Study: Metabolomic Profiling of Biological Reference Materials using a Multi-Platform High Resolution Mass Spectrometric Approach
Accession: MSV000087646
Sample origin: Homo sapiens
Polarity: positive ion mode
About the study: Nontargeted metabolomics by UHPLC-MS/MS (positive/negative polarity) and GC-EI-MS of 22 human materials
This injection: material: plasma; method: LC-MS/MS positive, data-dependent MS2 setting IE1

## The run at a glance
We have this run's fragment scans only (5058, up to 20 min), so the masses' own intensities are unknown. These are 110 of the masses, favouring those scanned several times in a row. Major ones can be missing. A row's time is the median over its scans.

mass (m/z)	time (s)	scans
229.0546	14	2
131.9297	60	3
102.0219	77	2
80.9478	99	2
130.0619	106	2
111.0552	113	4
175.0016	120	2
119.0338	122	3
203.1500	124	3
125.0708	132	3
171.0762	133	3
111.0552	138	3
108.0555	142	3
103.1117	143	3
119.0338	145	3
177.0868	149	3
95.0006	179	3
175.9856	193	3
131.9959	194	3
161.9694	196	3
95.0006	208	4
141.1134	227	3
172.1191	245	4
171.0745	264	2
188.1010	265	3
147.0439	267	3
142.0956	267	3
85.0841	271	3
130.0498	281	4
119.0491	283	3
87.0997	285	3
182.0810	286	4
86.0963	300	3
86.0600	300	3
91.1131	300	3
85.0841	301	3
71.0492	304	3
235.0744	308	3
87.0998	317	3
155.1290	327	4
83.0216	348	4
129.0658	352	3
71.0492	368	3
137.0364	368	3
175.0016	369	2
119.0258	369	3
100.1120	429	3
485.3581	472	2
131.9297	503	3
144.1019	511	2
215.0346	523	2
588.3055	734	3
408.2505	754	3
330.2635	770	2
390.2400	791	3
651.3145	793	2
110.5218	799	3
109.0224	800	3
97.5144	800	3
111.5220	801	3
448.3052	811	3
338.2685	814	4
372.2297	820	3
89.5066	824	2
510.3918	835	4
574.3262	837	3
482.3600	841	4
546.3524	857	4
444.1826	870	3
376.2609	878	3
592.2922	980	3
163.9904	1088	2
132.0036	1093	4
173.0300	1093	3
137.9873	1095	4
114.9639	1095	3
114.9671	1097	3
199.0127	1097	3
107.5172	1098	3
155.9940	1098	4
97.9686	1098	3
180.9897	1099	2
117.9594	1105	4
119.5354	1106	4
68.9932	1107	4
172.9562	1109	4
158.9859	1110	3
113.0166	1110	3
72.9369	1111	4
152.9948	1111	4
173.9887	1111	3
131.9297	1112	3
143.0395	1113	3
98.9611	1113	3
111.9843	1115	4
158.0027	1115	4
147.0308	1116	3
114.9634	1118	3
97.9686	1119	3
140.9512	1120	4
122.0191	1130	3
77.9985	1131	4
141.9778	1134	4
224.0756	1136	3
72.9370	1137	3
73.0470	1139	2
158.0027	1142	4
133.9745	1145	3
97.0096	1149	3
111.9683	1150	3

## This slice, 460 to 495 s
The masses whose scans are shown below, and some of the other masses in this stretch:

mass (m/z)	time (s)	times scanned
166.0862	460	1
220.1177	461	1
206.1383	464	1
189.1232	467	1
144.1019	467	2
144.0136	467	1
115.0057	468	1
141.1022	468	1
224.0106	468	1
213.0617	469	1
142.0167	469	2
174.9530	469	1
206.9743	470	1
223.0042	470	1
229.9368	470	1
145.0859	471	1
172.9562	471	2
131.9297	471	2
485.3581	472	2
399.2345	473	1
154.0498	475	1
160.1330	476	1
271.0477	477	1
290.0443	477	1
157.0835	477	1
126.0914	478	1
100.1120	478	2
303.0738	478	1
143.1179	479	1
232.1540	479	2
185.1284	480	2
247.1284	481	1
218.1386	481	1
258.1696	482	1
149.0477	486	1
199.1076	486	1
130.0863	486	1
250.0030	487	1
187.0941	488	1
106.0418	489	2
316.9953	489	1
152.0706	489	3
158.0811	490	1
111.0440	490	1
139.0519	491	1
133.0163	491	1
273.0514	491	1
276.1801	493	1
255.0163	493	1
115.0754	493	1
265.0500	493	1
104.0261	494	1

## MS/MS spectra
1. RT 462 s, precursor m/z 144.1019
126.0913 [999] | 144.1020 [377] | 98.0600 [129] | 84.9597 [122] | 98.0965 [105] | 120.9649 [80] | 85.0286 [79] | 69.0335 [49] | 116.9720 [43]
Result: Composition C7H14NO2+; not identified further. Confidence 1.00.
Peak formulas, by exact mass:
  m/z 69.0335 C4H5O+ (C3H9NO lost)
  m/z 85.0286 C4H5O2+ (C3H9N lost)
  m/z 98.0600 C5H8NO+ (C2H6O lost)
  m/z 98.0965 C6H12N+ (CH2O2 lost)
  m/z 126.0913 C7H12NO+ (H2O lost)
  m/z 144.1020 C7H14NO2+ precursor

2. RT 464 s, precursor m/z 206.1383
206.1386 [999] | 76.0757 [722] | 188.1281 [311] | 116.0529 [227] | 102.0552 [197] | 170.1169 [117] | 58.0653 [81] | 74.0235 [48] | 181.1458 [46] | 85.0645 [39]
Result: [M+H]+ of Dexpanthenol (C9H19NO4); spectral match. CC(C)(CO)C(O)C(=O)NCCCO.
Peak formulas, by exact mass:
  m/z 58.0653 C3H8N+ (C6H12O4 lost)
  m/z 74.0235 C2H4NO2+ (C7H16O2 lost)
  m/z 76.0757 C3H10NO+ (C6H10O3 lost)
  m/z 85.0645 C5H9O+ (C4H11NO3 lost)
  m/z 102.0552 C4H8NO2+ from *C(=O)NCCCO
  m/z 170.1169 C9H16NO2+ (2 H2O lost)
  m/z 188.1281 C9H18NO3+ (H2O lost)
  m/z 206.1386 C9H20NO4+ precursor

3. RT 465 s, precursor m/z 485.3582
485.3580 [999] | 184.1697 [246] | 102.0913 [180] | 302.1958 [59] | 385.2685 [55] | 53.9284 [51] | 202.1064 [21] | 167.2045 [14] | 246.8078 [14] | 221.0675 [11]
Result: Likely formula C26H48N2O6 ([M+H]+, ion C26H49N2O6+). Confidence 0.98. Likely class: Piperidines.
Candidates for C26H48N2O6 [M+H]+, with the chance of each:
  CC1(C)CC(OC(=O)CCC(=O)OC2CC(C)(C)N(CCO)C(C)(C)C2)CC(C)(C)N1CCO 0.49
  CCON1C(C)(C)CC(OC(=O)CCC(=O)OC2CC(C)(C)N(OCC)C(C)(C)C2)CC1(C)C 0.05
  other 0.46
Peak formulas, by exact mass:
  m/z 102.0913 C5H12NO+
  m/z 184.1697 C11H22NO+
  m/z 202.1064 C9H16NO4+
  m/z 302.1958 C15H28NO5+ (C11H21NO lost)
  m/z 385.2685 C20H37N2O5+ (C6H12O lost)
  m/z 485.3580 C26H49N2O6+ precursor

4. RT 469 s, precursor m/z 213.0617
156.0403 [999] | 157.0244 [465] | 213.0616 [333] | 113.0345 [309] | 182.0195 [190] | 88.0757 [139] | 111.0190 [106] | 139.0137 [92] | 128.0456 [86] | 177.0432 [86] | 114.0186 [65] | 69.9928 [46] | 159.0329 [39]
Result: Likely formula C7H8N4O4 ([M+H]+, ion C7H9N4O4+). Confidence 0.98.
Peak formulas, by exact mass:
  m/z 69.9928 C2NO2+ (C5H9N3O2 lost)
  m/z 111.0190 C4H3N2O2+ (C3H6N2O2 lost)
  m/z 113.0345 C4H5N2O2+ (C3H4N2O2 lost)
  m/z 114.0186 C4H4NO3+ (C3H5N3O lost)
  m/z 128.0456 C4H6N3O2+ (C3H3NO2 lost)
  m/z 139.0137 C5H3N2O3+ (C2H6N2O lost)
  m/z 156.0403 C5H6N3O3+ (C2H3NO lost)
  m/z 157.0244 C5H5N2O4+ (C2H4N2 lost)
  m/z 182.0195 C6H4N3O4+ (CH5N lost)
  m/z 213.0616 C7H9N4O4+ precursor

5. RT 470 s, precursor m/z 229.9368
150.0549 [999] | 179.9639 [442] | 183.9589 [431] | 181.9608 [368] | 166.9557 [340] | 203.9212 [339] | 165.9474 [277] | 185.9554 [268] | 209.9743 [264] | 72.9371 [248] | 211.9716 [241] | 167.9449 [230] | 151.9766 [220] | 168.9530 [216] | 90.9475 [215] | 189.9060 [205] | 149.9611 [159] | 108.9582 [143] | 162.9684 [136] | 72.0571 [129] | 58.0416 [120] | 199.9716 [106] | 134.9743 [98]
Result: Likely inorganic or metal-containing ion. Confidence 0.65.

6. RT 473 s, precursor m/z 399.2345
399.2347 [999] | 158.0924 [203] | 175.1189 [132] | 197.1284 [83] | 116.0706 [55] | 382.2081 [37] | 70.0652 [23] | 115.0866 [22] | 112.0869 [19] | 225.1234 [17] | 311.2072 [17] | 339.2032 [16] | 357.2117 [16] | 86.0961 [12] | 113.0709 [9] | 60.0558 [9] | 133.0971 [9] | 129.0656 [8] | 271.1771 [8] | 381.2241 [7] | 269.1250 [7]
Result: Likely formula C17H30N6O5 ([M+H]+, ion C17H31N6O5+). Confidence 0.99. Likely class: Polypeptides.
Candidates for C17H30N6O5 [M+H]+, with the chance of each:
  CC(C)CC(NC(=O)C1CCC(=O)N1)C(=O)NC(CCCN=C(N)N)C(=O)O 0.45
  Pyroglutamylisoleucylarginine, CCC(C)C(NC(=O)C1CCC(=O)N1)C(=O)NC(CCCN=C(N)N)C(=O)O 0.12
  other 0.43
Peak formulas, by exact mass:
  m/z 70.0652 C4H8N+
  m/z 86.0961 C5H12N+
  m/z 112.0869 C5H10N3+
  m/z 113.0709 C5H9N2O+
  m/z 115.0866 C5H11N2O+
  m/z 116.0706 C5H10NO2+
  m/z 129.0656 C5H9N2O2+
  m/z 133.0971 C5H13N2O2+
  m/z 158.0924 C6H12N3O2+
  m/z 175.1189 C6H15N4O2+
  m/z 197.1284 C10H17N2O2+
  m/z 225.1234 C11H17N2O3+ (C6H14N4O2 lost)
  m/z 311.2072 C15H27N4O3+ (C2H4N2O2 lost)
  m/z 339.2032 C16H27N4O4+ (CH4N2O lost)
  m/z 382.2081 C17H28N5O5+ (NH3 lost)
  m/z 399.2347 C17H31N6O5+ precursor

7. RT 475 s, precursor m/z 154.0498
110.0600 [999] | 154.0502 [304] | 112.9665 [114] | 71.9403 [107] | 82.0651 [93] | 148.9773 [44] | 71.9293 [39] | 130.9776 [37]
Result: Composition C7H8NO3+; not identified further. Confidence 1.00.
Peak formulas, by exact mass:
  m/z 82.0651 C5H8N+ (C2O3 lost)
  m/z 110.0600 C6H8NO+ (CO2 lost)
  m/z 154.0502 C7H8NO3+ precursor

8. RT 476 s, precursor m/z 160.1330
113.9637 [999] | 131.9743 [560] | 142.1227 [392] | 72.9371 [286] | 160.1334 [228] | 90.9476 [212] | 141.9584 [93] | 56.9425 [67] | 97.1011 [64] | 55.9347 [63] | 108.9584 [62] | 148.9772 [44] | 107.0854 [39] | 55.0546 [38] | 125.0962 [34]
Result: Tentative composition C8H18NO2+. Some main peaks are unassigned, so the spectrum may be mixed.

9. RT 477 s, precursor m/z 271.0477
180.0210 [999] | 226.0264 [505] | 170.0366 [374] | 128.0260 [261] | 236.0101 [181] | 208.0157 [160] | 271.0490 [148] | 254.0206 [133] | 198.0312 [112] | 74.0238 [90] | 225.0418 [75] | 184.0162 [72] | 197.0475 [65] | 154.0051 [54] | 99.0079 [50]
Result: Level 3: related to the [M+H]+ ion of Formylkynurenine, NC(CC(=O)c1ccccc1NC=O)C(=O)O, with +Cl -H (+33.9610 Da). That gives C11H11ClN2O4 ([M+H]+). Reads as a chlorinated form. Treat the relationship as a lead only.
Peak formulas, by exact mass:
  m/z 74.0238 C2H4NO2+ (C9H8ClNO2 lost)
  m/z 99.0079 C4H3O3+ (C7H9ClN2O lost)
  m/z 128.0260 C6H7ClN+ (C5H5NO4 lost)
  m/z 154.0051 C7H5ClNO+ (C4H7NO3 lost)
  m/z 170.0366 C8H9ClNO+ (C3H3NO3 lost)
  m/z 180.0210 C9H7ClNO+ (C2H5NO3 lost)
  m/z 184.0162 C8H7ClNO2+ (C3H5NO2 lost)
  m/z 197.0475 C9H10ClN2O+ (C2H2O3 lost)
  m/z 198.0312 C9H9ClNO2+ (C2H3NO2 lost)
  m/z 208.0157 C10H7ClNO2+ (CH5NO2 lost)
  m/z 225.0418 C10H10ClN2O2+ (CH2O2 lost)
  m/z 226.0264 C10H9ClNO3+ (CH3NO lost)
  m/z 236.0101 C11H7ClNO3+ (H2O + NH3 lost)
  m/z 254.0206 C11H9ClNO4+ (NH3 lost)
  m/z 271.0490 C11H12ClN2O4+ precursor

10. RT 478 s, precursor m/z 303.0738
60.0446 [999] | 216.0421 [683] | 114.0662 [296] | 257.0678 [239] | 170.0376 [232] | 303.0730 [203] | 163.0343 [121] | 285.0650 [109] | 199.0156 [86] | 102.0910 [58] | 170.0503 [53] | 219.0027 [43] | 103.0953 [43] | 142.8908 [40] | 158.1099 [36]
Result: Likely formula C12H15ClN2O5 ([M+H]+, ion C12H16ClN2O5+). Confidence 0.97. Likely class: Carboxylic acids and derivatives.
Candidates for C12H15ClN2O5 [M+H]+, with the chance of each:
  NC(CO)C(=O)NC(Cc1ccc(O)c(Cl)c1)C(=O)O (in silico) 0.19
  other 0.81
Peak formulas, by exact mass:
  m/z 60.0446 C2H6NO+
  m/z 102.0910 C5H12NO+
  m/z 163.0343 C4H7N2O5+ (C8H9Cl lost)
  m/z 170.0376 C8H9ClNO+ (C4H7NO4 lost)
  m/z 199.0156 C9H8ClO3+ (C3H8N2O2 lost)
  m/z 216.0421 C9H11ClNO3+ (C3H5NO2 lost)
  m/z 257.0678 C11H14ClN2O3+ (CH2O2 lost)
  m/z 303.0730 C12H16ClN2O5+ precursor

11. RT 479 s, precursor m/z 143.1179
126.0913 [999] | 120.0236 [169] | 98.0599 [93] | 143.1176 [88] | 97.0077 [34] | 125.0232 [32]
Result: Composition C7H15N2O+; not identified further. Confidence 1.00.
Candidates for C7H14N2O [M+H]+, with the chance of each:
  N-(3-aminopropyl)-2-methylprop-2-enamide, C=C(C)C(=O)NCCCN 0.08
  N-(3-aminopropyl)cyclopropanecarboxamide, NCCCNC(=O)C1CC1 0.06
  other 0.86
Peak formulas, by exact mass:
  m/z 98.0599 C5H8NO+ (C2H7N lost)
  m/z 126.0913 C7H12NO+ (NH3 lost)
  m/z 143.1176 C7H15N2O+ precursor

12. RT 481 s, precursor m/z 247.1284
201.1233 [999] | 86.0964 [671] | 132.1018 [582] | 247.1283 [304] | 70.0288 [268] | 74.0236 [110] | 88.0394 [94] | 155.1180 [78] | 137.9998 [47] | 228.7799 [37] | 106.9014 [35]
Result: Likely formula C10H18N2O5 ([M+H]+, ion C10H19N2O5+). Confidence 0.99.
Candidates for C10H18N2O5 [M+H]+, with the chance of each:
  beta-Aspartylleucine, CC(C)CC(NC(=O)CC(N)C(=O)O)C(=O)O 0.43
  Asp-Ile, CCC(C)C(NC(=O)C(N)CC(=O)O)C(=O)O 0.03
  other 0.54
Peak formulas, by exact mass:
  m/z 70.0288 C3H4NO+ (C7H15NO4 lost)
  m/z 74.0236 C2H4NO2+ (C8H15NO3 lost)
  m/z 86.0964 C5H12N+ (C5H7NO5 lost)
  m/z 88.0394 C3H6NO2+ (C7H13NO3 lost)
  m/z 132.1018 C6H14NO2+ (C4H5NO3 lost)
  m/z 155.1180 C8H15N2O+ (C2H4O4 lost)
  m/z 201.1233 C9H17N2O3+ (CH2O2 lost)
  m/z 247.1283 C10H19N2O5+ precursor

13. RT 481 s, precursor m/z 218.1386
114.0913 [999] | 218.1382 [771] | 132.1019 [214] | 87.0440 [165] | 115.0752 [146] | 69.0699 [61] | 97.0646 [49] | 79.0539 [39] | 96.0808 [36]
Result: Composition C10H20NO4+; not identified further. Confidence 1.00. Likely class: Fatty Acyls.
Peak formulas, by exact mass:
  m/z 69.0699 C5H9+ (C5H11NO4 lost)
  m/z 87.0440 C4H7O2+ (C6H13NO2 lost)
  m/z 97.0646 C6H9O+ (C4H11NO3 lost)
  m/z 114.0913 C6H12NO+ (C4H8O3 lost)
  m/z 115.0752 C6H11O2+ (C4H9NO2 lost)
  m/z 132.1019 C6H14NO2+ (C4H6O2 lost)
  m/z 218.1382 C10H20NO4+ precursor

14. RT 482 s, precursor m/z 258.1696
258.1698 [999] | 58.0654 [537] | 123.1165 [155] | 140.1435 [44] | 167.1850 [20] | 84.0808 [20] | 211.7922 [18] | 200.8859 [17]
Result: Likely formula C13H23NO4 ([M+H]+, ion C13H24NO4+). Confidence 0.99.
Candidates for C13H23NO4 [M+H]+, with the chance of each:
  4-oxo-4-(2,2,6,6-tetramethylpiperidin-4-yl)oxybutanoic acid, CC1(C)CC(OC(=O)CCC(=O)O)CC(C)(C)N1 0.39
  COC(=O)CC(=O)OC1CC(C)(C)NC(C)(C)C1 0.07
  other 0.54
Peak formulas, by exact mass:
  m/z 58.0654 C3H8N+
  m/z 123.1165 C9H15+ (C4H9NO4 lost)
  m/z 140.1435 C9H18N+ (C4H6O4 lost)
  m/z 258.1698 C13H24NO4+ precursor

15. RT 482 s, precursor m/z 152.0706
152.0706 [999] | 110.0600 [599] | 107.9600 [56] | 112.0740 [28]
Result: Likely formula C8H9NO2 ([M+H]+, ion C8H10NO2+). Confidence 0.95.
Candidates for C8H9NO2 [M+H]+, with the chance of each:
  Acetaminophen, CC(=O)Nc1ccc(O)cc1 0.30
  other 0.70
Peak formulas, by exact mass:
  m/z 110.0600 C6H8NO+ (C2H2O lost)
  m/z 152.0706 C8H10NO2+ precursor

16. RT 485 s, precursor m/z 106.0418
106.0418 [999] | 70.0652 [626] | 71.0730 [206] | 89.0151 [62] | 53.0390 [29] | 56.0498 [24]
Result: Likely formula C4H8ClN ([M+H]+, ion C4H9ClN+). Confidence 0.98.
Candidates for C4H8ClN [M+H]+, with the chance of each:
  1-chlorobutan-2-imine, CCC(=N)CCl 0.20
  3-chlorobut-2-en-2-amine, CC(N)=C(C)Cl 0.20
  3-chloro-2-methylprop-1-en-1-amine, CC(=CN)CCl 0.07
  1-chloro-2-methylprop-1-en-1-amine, CC(C)=C(N)Cl 0.05
  other 0.48
Peak formulas, by exact mass:
  m/z 53.0390 C4H5+
  m/z 70.0652 C4H8N+ (HCl lost)
  m/z 89.0151 C4H6Cl+ (NH3 lost)
  m/z 106.0418 C4H9ClN+ precursor

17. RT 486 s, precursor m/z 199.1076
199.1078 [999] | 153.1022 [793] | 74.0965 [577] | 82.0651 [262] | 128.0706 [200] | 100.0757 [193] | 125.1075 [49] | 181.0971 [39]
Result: Composition C9H15N2O3+; not identified further. Confidence 1.00. Likely class: Carboxylic acids and derivatives.
Peak formulas, by exact mass:
  m/z 74.0965 C4H12N+ (C5H3NO3 lost)
  m/z 82.0651 C5H8N+ (C4H7NO3 lost)
  m/z 100.0757 C5H10NO+ (C4H5NO2 lost)
  m/z 125.1075 C7H13N2+ (C2H2O3 lost)
  m/z 128.0706 C6H10NO2+ (C3H5NO lost)
  m/z 153.1022 C8H13N2O+ (CH2O2 lost)
  m/z 181.0971 C9H13N2O2+ (H2O lost)
  m/z 199.1078 C9H15N2O3+ precursor

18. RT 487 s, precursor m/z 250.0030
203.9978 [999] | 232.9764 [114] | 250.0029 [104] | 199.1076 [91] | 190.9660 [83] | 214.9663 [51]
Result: Likely formula C9H9Cl2NO3 ([M+H]+, ion C9H10Cl2NO3+). Confidence 1.00. Likely class: Carboxylic acids and derivatives.
Candidates for C9H9Cl2NO3 [M+H]+, with the chance of each:
  NC(Cc1cc(Cl)c(O)c(Cl)c1)C(=O)O 0.60
  2-amino-3-(2,6-dichloro-4-hydroxyphenyl)propanoic acid, NC(Cc1c(Cl)cc(O)cc1Cl)C(=O)O 0.05
  other 0.35
Peak formulas, by exact mass:
  m/z 190.9660 C7H5Cl2O2+ (C2H5NO lost)
  m/z 203.9978 C8H8Cl2NO+ (CH2O2 lost)
  m/z 214.9663 C9H5Cl2O2+ (H2O + NH3 lost)
  m/z 232.9764 C9H7Cl2O3+ (NH3 lost)
  m/z 250.0029 C9H10Cl2NO3+ precursor

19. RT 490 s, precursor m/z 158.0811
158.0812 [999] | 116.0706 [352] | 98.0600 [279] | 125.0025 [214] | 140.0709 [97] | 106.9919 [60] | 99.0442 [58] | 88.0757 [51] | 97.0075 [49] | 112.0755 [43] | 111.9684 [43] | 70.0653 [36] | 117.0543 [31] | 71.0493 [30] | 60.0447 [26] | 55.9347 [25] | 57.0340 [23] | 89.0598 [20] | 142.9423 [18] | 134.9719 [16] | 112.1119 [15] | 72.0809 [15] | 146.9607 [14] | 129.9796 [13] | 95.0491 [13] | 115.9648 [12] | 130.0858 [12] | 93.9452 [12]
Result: Composition C7H12NO3+; not identified further. Confidence 0.98.
Peak formulas, by exact mass:
  m/z 57.0340 C3H5O+ (C4H7NO2 lost)
  m/z 60.0447 C2H6NO+ (C5H6O2 lost)
  m/z 70.0653 C4H8N+ (C3H4O3 lost)
  m/z 71.0493 C4H7O+ (C3H5NO2 lost)
  m/z 72.0809 C4H10N+ (C3H2O3 lost)
  m/z 88.0757 C4H10NO+ (C3H2O2 lost)
  m/z 89.0598 C4H9O2+ (C3H3NO lost)
  m/z 98.0600 C5H8NO+ (C2H4O2 lost)
  m/z 99.0442 C5H7O2+ (C2H5NO lost)
  m/z 112.0755 C6H10NO+ (CH2O2 lost)
  m/z 116.0706 C5H10NO2+ (C2H2O lost)
  m/z 117.0543 C5H9O3+ (C2H3N lost)
  m/z 140.0709 C7H10NO2+ (H2O lost)
  m/z 158.0812 C7H12NO3+ precursor

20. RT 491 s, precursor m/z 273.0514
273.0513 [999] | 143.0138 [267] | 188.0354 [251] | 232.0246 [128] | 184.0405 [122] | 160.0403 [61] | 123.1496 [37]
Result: Likely formula C8H14N2O5S ([M+Na]+, ion C8H14N2NaO5S+). Confidence 0.74.
Peak formulas, by exact mass:
  m/z 143.0138 C4H8NaO2S+ (C4H6N2O3 lost)
  m/z 160.0403 C4H11NNaO2S+ (C4H3NO3 lost)
  m/z 184.0405 C6H11NNaO2S+ (C2H3NO3 lost)
  m/z 188.0354 C5H11NNaO3S+ (C3H3NO2 lost)
  m/z 232.0246 C6H11NNaO5S+ (C2H3N lost)
  m/z 273.0513 C8H14N2NaO5S+ precursor

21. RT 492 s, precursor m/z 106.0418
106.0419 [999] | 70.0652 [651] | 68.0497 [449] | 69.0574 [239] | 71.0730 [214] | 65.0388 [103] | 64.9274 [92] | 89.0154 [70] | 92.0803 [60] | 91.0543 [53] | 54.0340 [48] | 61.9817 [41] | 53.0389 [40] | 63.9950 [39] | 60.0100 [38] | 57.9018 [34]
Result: Tentative composition C4H9ClN+. This spectrum alone may not be enough to confirm it. Confidence 0.84.
Candidates for C4H8ClN [M+H]+, with the chance of each:
  1-chlorobutan-2-imine, CCC(=N)CCl 0.18
  3-chlorobut-2-en-2-amine, CC(N)=C(C)Cl 0.18
  3-chloro-2-methylprop-1-en-1-amine, CC(=CN)CCl 0.05
  1-chloro-2-methylprop-1-en-1-amine, CC(C)=C(N)Cl 0.04
  other 0.55
Peak formulas, by exact mass:
  m/z 53.0389 C4H5+
  m/z 63.9950 CH3ClN+ (C3H6 lost)
  m/z 70.0652 C4H8N+ (HCl lost)
  m/z 89.0154 C4H6Cl+ (NH3 lost)
  m/z 106.0419 C4H9ClN+ precursor

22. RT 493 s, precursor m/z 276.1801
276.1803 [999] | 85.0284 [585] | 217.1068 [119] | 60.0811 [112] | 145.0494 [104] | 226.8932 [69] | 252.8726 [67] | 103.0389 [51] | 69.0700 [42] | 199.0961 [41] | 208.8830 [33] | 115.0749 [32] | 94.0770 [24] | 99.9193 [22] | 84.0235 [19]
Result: [M+H]+ of CAR 6:0;O, C13H25NO5 (rule-based lipid annotation).
Peak formulas, by exact mass:
  m/z 60.0811 C3H10N+
  m/z 69.0700 C5H9+
  m/z 85.0284 C4H5O2+ (C9H21NO3 lost)
  m/z 103.0389 C4H7O3+ (C9H19NO2 lost)
  m/z 115.0749 C6H11O2+ (C7H15NO3 lost)
  m/z 145.0494 C6H9O4+ (C7H17NO lost)
  m/z 199.0961 C10H15O4+
  m/z 217.1068 C10H17O5+ (C3H9N lost)
  m/z 276.1803 C13H26NO5+ precursor

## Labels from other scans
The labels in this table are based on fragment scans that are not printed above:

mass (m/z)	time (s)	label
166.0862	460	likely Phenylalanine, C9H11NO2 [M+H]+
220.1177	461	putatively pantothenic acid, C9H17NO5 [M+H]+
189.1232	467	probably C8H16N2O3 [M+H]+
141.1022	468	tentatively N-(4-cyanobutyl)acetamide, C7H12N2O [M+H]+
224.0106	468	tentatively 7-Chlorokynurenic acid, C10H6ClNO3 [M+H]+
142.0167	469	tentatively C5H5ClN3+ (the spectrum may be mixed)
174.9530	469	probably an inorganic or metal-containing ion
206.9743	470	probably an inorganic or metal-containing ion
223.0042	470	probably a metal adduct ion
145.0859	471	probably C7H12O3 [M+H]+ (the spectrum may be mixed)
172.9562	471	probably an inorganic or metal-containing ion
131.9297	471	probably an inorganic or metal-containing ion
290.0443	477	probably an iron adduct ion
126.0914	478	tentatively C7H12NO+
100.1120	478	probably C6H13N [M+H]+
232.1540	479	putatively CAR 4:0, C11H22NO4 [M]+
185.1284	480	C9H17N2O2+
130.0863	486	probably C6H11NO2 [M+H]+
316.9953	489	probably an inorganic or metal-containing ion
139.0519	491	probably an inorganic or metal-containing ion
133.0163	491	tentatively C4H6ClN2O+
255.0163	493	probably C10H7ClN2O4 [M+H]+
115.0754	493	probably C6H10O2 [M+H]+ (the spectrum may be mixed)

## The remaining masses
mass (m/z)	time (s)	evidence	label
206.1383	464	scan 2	putatively Dexpanthenol, C9H19NO4 [M+H]+
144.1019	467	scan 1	C7H14NO2+
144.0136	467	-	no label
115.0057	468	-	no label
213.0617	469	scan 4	probably C7H8N4O4 [M+H]+
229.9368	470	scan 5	probably an inorganic or metal-containing ion
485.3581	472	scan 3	probably C26H48N2O6 [M+H]+
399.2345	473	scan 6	probably C17H30N6O5 [M+H]+
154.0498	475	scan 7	C7H8NO3+
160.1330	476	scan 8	tentatively C8H18NO2+ (the spectrum may be mixed)
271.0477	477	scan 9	probably C11H11ClN2O4 [M+H]+
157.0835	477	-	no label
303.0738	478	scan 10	probably C12H15ClN2O5 [M+H]+
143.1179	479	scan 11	C7H15N2O+
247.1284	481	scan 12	probably C10H18N2O5 [M+H]+
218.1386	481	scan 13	C10H20NO4+
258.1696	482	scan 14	probably C13H23NO4 [M+H]+
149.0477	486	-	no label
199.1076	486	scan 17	C9H15N2O3+
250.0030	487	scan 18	probably C9H9Cl2NO3 [M+H]+
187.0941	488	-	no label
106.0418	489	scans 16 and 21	probably C4H8ClN [M+H]+
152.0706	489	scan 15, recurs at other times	probably C8H9NO2 [M+H]+ (perhaps background, or a peak's tail)
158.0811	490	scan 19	C7H12NO3+
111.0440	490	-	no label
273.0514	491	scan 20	probably C8H14N2O5S [M+Na]+
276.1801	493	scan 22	CAR 6:0;O, C13H25NO5 [M+H]+
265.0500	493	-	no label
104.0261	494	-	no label